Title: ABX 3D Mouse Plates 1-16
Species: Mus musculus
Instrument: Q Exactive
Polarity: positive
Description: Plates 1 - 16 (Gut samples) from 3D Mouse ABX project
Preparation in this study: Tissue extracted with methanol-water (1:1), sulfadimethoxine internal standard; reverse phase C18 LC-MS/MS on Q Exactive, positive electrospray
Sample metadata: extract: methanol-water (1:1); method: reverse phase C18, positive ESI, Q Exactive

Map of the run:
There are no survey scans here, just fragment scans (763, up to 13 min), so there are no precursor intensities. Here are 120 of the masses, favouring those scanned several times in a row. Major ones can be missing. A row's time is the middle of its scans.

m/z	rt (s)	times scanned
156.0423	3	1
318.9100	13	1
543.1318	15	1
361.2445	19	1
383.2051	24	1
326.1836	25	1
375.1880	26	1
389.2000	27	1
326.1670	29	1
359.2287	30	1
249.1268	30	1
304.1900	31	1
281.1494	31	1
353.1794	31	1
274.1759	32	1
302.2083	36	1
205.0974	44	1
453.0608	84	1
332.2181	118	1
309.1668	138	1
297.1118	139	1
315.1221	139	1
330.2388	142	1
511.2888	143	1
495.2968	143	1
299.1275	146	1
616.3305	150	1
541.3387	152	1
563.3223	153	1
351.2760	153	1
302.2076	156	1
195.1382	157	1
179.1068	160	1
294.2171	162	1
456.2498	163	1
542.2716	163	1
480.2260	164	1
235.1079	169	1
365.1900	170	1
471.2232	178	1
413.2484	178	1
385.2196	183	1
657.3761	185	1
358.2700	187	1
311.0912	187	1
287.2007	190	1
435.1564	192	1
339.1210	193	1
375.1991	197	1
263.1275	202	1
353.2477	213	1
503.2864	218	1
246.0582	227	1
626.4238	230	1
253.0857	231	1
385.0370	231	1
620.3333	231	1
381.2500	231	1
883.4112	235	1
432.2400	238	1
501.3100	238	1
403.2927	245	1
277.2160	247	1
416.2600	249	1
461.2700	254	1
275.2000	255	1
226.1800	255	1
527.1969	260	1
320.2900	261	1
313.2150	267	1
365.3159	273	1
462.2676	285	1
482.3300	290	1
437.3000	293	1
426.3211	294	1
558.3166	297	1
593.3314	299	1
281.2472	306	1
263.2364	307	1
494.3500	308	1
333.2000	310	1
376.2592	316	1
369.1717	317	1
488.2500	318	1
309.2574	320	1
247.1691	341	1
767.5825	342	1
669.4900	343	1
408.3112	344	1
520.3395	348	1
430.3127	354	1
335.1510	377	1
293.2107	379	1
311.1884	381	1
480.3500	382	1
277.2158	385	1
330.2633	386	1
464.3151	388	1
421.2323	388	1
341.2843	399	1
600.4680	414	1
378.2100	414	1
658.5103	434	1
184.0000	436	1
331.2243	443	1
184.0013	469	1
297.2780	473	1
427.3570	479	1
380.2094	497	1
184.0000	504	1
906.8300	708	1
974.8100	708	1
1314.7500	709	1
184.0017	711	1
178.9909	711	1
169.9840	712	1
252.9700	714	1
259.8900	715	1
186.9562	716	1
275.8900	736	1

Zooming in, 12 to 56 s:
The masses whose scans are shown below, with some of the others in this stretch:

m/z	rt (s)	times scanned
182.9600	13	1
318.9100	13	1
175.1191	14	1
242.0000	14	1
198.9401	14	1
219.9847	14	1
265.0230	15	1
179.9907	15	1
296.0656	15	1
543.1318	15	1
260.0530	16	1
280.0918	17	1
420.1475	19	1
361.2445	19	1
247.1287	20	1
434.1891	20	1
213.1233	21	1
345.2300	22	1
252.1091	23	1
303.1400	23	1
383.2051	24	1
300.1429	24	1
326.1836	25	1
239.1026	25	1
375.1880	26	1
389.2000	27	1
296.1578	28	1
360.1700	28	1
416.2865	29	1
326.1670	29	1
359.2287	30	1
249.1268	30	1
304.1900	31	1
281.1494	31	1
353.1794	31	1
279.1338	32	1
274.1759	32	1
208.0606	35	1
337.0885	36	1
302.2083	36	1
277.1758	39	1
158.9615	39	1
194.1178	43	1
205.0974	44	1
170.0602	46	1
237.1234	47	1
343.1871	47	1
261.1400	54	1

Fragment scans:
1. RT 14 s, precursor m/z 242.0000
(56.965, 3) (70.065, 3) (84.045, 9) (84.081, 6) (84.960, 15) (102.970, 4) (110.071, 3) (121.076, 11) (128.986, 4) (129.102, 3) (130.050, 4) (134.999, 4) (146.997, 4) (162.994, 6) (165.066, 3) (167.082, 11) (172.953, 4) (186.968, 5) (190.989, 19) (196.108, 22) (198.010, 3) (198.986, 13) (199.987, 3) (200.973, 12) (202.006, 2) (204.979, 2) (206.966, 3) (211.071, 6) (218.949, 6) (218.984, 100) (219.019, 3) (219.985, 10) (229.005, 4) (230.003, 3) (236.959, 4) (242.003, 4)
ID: Reads as inorganic or metal-containing ion. A better scan would help confirm this. Confidence 0.78.

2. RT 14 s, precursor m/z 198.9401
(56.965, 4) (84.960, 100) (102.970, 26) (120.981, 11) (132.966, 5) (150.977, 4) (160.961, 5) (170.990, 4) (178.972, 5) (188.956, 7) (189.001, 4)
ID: Reads as inorganic or metal-containing ion. Confidence 0.80.

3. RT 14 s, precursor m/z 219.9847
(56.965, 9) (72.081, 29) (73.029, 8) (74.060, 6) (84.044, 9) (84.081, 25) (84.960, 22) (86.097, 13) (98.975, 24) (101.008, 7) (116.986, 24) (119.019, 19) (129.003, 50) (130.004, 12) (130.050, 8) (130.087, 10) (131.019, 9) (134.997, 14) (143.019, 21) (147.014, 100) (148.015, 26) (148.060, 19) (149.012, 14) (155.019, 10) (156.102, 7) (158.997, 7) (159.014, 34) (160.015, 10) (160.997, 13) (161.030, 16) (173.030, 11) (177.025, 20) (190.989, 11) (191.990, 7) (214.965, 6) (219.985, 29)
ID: No confident formula. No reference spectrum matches.

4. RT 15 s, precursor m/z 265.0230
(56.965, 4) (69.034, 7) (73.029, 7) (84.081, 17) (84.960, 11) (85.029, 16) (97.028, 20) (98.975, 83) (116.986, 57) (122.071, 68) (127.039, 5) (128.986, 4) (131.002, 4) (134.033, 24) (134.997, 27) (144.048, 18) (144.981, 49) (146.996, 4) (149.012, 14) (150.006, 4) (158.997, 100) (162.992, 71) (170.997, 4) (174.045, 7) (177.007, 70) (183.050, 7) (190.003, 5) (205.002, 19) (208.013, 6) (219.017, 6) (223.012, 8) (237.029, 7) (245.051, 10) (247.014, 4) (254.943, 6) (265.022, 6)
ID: Probably not a sample metabolite as such: calcium adduct ion, CaC7H13O8+. Confidence 0.92.

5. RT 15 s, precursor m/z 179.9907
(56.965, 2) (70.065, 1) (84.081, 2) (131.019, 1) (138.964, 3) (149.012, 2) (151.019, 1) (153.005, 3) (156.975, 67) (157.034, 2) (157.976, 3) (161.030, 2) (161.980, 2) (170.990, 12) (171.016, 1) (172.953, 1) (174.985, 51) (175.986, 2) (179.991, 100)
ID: Reads as inorganic or metal-containing ion. Confidence 0.80.

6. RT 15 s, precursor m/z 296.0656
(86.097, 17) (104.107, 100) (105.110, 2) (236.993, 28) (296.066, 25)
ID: Likely Glycero-3-phosphocholine, C[N+](C)(C)CCOP(=O)([O-])OCC(O)CO (C8H20NO6P, [M+K]+). Confidence 0.87. Class: Glycerophospholipids.
Peak formulas, by exact mass: 86.097: C5H12N+; 104.107: C5H14NO+ choline; 236.993: C5H11KO6P+; 296.066: C8H20KNO6P+ precursor
Possible structures for C8H20NO6P [M+K]+ (probability): 0.87 Glycero-3-phosphocholine, C[N+](C)(C)CCOP(=O)([O-])OCC(O)CO; 0.13 other

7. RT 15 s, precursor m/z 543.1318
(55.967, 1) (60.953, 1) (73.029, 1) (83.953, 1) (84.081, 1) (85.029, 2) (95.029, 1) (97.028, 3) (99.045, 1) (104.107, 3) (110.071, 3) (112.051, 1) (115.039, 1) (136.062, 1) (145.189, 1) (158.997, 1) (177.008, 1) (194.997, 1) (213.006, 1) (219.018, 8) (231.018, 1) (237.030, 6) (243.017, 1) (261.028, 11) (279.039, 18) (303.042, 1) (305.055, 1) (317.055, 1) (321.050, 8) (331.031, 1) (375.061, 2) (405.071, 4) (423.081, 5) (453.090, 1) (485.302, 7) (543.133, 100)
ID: Composition C21H28NaO15+; not identified further. A better scan would help confirm this.

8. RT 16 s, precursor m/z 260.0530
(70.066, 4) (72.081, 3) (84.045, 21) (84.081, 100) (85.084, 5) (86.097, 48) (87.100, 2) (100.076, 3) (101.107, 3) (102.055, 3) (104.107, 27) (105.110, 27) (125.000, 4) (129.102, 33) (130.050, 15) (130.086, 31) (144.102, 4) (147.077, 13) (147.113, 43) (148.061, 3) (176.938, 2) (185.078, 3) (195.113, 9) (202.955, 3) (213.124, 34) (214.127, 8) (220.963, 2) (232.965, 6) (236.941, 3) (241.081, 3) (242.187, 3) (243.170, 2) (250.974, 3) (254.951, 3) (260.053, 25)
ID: Ion formula probably C6H15NO8P+. The call may need more than this one scan. Confidence 0.78.
Peak formulas, by exact mass: 84.045: C4H6NO+; 84.081: C5H10N+; 86.097: C5H12N+; 104.107: C5H14NO+; 130.050: C5H8NO3+; 130.086: C6H12NO2+; 260.053: C6H15NO8P+ precursor
Possible structures for C6H14NO8P [M+H]+ (probability): 0.52 glycero-3-phosphoserine, NC(COP(=O)(O)OCC(O)CO)C(=O)O; 0.03 NC(COP(=O)(O)OC(CO)CO)C(=O)O; 0.45 other

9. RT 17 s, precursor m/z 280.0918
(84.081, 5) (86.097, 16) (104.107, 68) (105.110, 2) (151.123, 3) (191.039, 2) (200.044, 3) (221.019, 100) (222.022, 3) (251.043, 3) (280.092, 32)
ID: Appears at about the same time as scan 6, and together they fit one molecule, C8H20NO6P, as [M+K]+ there and [M+Na]+ here. C8H20NO6P, seen as [M+Na]+; assigned to Glycero-3-phosphocholine, C[N+](C)(C)CCOP(=O)([O-])OCC(O)CO. Confidence 0.97. Class: Glycerophospholipids.
Peak formulas, by exact mass: 84.081: C5H10N+; 86.097: C5H12N+; 104.107: C5H14NO+ choline; 221.019: C5H11NaO6P+; 280.092: C8H20NNaO6P+ precursor
Possible structures for C8H20NO6P [M+Na]+ (probability): 0.97 Glycero-3-phosphocholine, C[N+](C)(C)CCOP(=O)([O-])OCC(O)CO; 0.03 other

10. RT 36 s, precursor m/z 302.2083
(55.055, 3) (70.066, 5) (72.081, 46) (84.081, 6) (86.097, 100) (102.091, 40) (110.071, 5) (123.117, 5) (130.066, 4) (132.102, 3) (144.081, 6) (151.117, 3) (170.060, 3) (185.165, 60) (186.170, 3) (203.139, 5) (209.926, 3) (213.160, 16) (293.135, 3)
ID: Tentatively Ile-Val-Ala, CCC(C)C(N)C(=O)NC(C(=O)NC(C)C(=O)O)C(C)C or a related isomer (C14H27N3O4, [M+H]+). Confidence 0.51.
Peak formulas, by exact mass: 70.066: C4H8N+; 72.081: C4H10N+; 84.081: C5H10N+; 86.097: C5H12N+; 102.091: C5H12NO+; 110.071: C5H8N3+; 123.117: C9H15+; 130.066: C9H8N+; 144.081: C10H10N+; 185.165: C10H21N2O+; 203.139: C9H19N2O3+; 213.160: C11H21N2O2+
Possible structures for C14H27N3O4 [M+H]+ (probability): 0.24 Ile-Val-Ala, CCC(C)C(N)C(=O)NC(C(=O)NC(C)C(=O)O)C(C)C; 0.04 Val-Ile-Ala, CCC(C)C(NC(=O)C(N)C(C)C)C(=O)NC(C)C(=O)O; 0.03 Leu-Val-Ala, CC(C)CC(N)C(=O)NC(C(=O)NC(C)C(=O)O)C(C)C; 0.69 other

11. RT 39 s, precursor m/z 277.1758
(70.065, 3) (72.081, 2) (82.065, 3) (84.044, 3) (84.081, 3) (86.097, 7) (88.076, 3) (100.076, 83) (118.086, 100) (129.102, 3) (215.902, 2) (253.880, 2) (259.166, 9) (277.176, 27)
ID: Ion C12H25N2O5+, likely [M+H]+ of C12H24N2O5; structure open. Confidence 1.00.
Peak formulas, by exact mass: 86.097: C5H12N+; 100.076: C5H10NO+; 118.086: C5H12NO2+; 259.166: C12H23N2O4+; 277.176: C12H25N2O5+ precursor

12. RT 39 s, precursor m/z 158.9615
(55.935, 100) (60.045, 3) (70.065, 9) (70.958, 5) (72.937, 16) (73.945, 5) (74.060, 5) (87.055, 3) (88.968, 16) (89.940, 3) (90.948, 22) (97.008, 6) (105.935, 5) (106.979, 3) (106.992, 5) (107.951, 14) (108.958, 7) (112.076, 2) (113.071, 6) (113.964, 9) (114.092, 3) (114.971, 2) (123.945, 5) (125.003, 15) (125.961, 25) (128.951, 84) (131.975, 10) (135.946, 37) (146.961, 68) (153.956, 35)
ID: Reads as salt cluster ion. Confidence 0.80.

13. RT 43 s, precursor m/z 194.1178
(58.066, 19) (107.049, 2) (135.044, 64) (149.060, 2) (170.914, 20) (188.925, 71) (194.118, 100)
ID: Composition C11H16NO2+; not identified further.

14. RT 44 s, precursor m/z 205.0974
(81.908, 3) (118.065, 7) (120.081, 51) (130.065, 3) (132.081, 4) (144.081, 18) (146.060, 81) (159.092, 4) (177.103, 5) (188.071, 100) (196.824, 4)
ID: Composition C11H13N2O2+; not identified further. Confidence 1.00.
Peak formulas, by exact mass: 118.065: C8H8N+; 120.081: C8H10N+; 132.081: C9H10N+; 144.081: C10H10N+; 146.060: C9H8NO+; 159.092: C10H11N2+; 177.103: C10H13N2O+; 188.071: C11H10NO2+
Possible structures for C11H12N2O2 [M+H]+ (probability): 0.24 O=C1CNC(=O)C(Cc2ccccc2)N1; 0.76 other

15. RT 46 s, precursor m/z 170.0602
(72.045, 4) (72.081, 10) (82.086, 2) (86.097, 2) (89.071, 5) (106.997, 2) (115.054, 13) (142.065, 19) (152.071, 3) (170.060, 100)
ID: Composition C11H8NO+; not identified further. Confidence 1.00.
Peak formulas, by exact mass: 115.054: C9H7+; 142.065: C10H8N+; 170.060: C11H8NO+ precursor

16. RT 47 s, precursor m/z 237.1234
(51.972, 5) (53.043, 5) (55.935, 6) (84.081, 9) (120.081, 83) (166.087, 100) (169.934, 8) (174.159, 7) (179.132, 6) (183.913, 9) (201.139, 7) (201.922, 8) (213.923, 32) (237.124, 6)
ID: Ion C12H17N2O3+, likely [M+H]+ of C12H16N2O3; structure open. Confidence 0.96. Class: Carboxylic acids and derivatives.
Peak formulas, by exact mass: 84.081: C5H10N+; 120.081: C8H10N+; 166.087: C9H12NO2+; 237.124: C12H17N2O3+ precursor
Possible structures for C12H16N2O3 [M+H]+ (probability): 0.33 Ala-phe, CC(N)C(=O)NC(Cc1ccccc1)C(=O)O; 0.04 beta-Ala-Phe, NCCC(=O)NC(Cc1ccccc1)C(=O)O; 0.63 other

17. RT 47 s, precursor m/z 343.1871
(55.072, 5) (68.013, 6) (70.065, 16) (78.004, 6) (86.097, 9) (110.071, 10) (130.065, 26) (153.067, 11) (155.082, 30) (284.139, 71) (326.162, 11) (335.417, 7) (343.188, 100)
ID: Tentatively NC(N)=NCCCC1NC(=O)C(Cc2c[nH]c3ccccc23)NC1=O or a related isomer (C17H22N6O2, [M+H]+). Confidence 0.54. Class: Indoles and derivatives.
Peak formulas, by exact mass: 68.013: C3H2NO+; 70.065: C4H8N+; 86.097: C5H12N+; 110.071: C5H8N3+; 130.065: C9H8N+; 153.067: C7H9N2O2+; 155.082: C7H11N2O2+; 284.139: C16H18N3O2+; 326.162: C17H20N5O2+; 343.188: C17H23N6O2+ precursor

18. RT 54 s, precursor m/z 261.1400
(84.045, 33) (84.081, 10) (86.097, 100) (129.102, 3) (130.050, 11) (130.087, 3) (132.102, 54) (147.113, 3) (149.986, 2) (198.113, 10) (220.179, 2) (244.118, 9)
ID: By mass alone: 132.102 C6H14NO2+, 86.097 C5H12N+, 84.081 C5H10N+, 84.045 C4H6NO+. Possible markers: 86.097 (leucine or isoleucine immonium), 84.045 (glutamate or glutamine fragment). No confident formula. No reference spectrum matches.

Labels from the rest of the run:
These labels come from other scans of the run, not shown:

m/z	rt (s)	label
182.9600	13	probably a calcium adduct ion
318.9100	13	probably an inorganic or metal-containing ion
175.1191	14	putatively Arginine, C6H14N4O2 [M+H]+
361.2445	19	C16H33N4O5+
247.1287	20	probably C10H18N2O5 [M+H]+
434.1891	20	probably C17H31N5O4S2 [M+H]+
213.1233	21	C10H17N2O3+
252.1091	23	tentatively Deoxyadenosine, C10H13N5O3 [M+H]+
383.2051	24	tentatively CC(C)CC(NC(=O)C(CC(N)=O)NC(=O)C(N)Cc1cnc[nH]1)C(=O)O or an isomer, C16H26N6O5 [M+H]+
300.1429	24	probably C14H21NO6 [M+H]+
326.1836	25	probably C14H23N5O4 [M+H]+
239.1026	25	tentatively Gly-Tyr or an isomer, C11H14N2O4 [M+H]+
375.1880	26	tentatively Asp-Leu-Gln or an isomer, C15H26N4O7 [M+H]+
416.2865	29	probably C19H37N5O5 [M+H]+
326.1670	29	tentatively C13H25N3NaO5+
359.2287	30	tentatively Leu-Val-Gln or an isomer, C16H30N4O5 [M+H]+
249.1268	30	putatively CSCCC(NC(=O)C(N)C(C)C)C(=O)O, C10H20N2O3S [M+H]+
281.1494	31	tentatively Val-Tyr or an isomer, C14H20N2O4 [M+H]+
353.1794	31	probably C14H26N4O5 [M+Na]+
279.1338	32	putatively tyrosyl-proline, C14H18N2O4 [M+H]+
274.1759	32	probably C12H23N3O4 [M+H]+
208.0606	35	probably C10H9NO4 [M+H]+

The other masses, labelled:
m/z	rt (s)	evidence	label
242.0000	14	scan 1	probably an inorganic or metal-containing ion
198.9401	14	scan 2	probably an inorganic or metal-containing ion
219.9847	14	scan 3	unknown
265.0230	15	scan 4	probably a calcium adduct ion
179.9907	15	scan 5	probably an inorganic or metal-containing ion
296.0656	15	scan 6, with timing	probably [M+K]+ of the molecule that gives 280.0918 (Glycero-3-phosphocholine)
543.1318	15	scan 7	probably C21H28NaO15+
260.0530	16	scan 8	tentatively C6H15NO8P+
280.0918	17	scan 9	Glycero-3-phosphocholine, C8H20NO6P [M+Na]+
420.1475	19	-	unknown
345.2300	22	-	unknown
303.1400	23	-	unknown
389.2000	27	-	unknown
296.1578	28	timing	probably [M+Na]+ of the molecule that gives 274.1759 (C12H23N3O4)
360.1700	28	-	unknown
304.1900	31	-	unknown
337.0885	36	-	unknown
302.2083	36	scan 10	tentatively Ile-Val-Ala or an isomer, C14H27N3O4 [M+H]+
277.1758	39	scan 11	probably C12H24N2O5 [M+H]+
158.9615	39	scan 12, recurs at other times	probably a salt cluster ion (perhaps background, or a peak's tail)
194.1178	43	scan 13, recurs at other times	probably C11H16NO2+ (perhaps background, or a peak's tail)
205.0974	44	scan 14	C11H13N2O2+
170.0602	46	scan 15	C11H8NO+
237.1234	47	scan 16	probably C12H16N2O3 [M+H]+
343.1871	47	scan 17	tentatively NC(N)=NCCCC1NC(=O)C(Cc2c[nH]c3ccccc23)NC1=O or an isomer, C17H22N6O2 [M+H]+
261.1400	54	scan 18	unknown

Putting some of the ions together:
- At 17 s, 2 masses probably come from one molecule, Glycero-3-phosphocholine (C8H20NO6P): 280.0918 [M+Na]+ and 296.0656 [M+K]+.
- At 32 s, 2 masses probably come from one molecule, C12H23N3O4: 274.1759 [M+H]+ and 296.1578 [M+Na]+.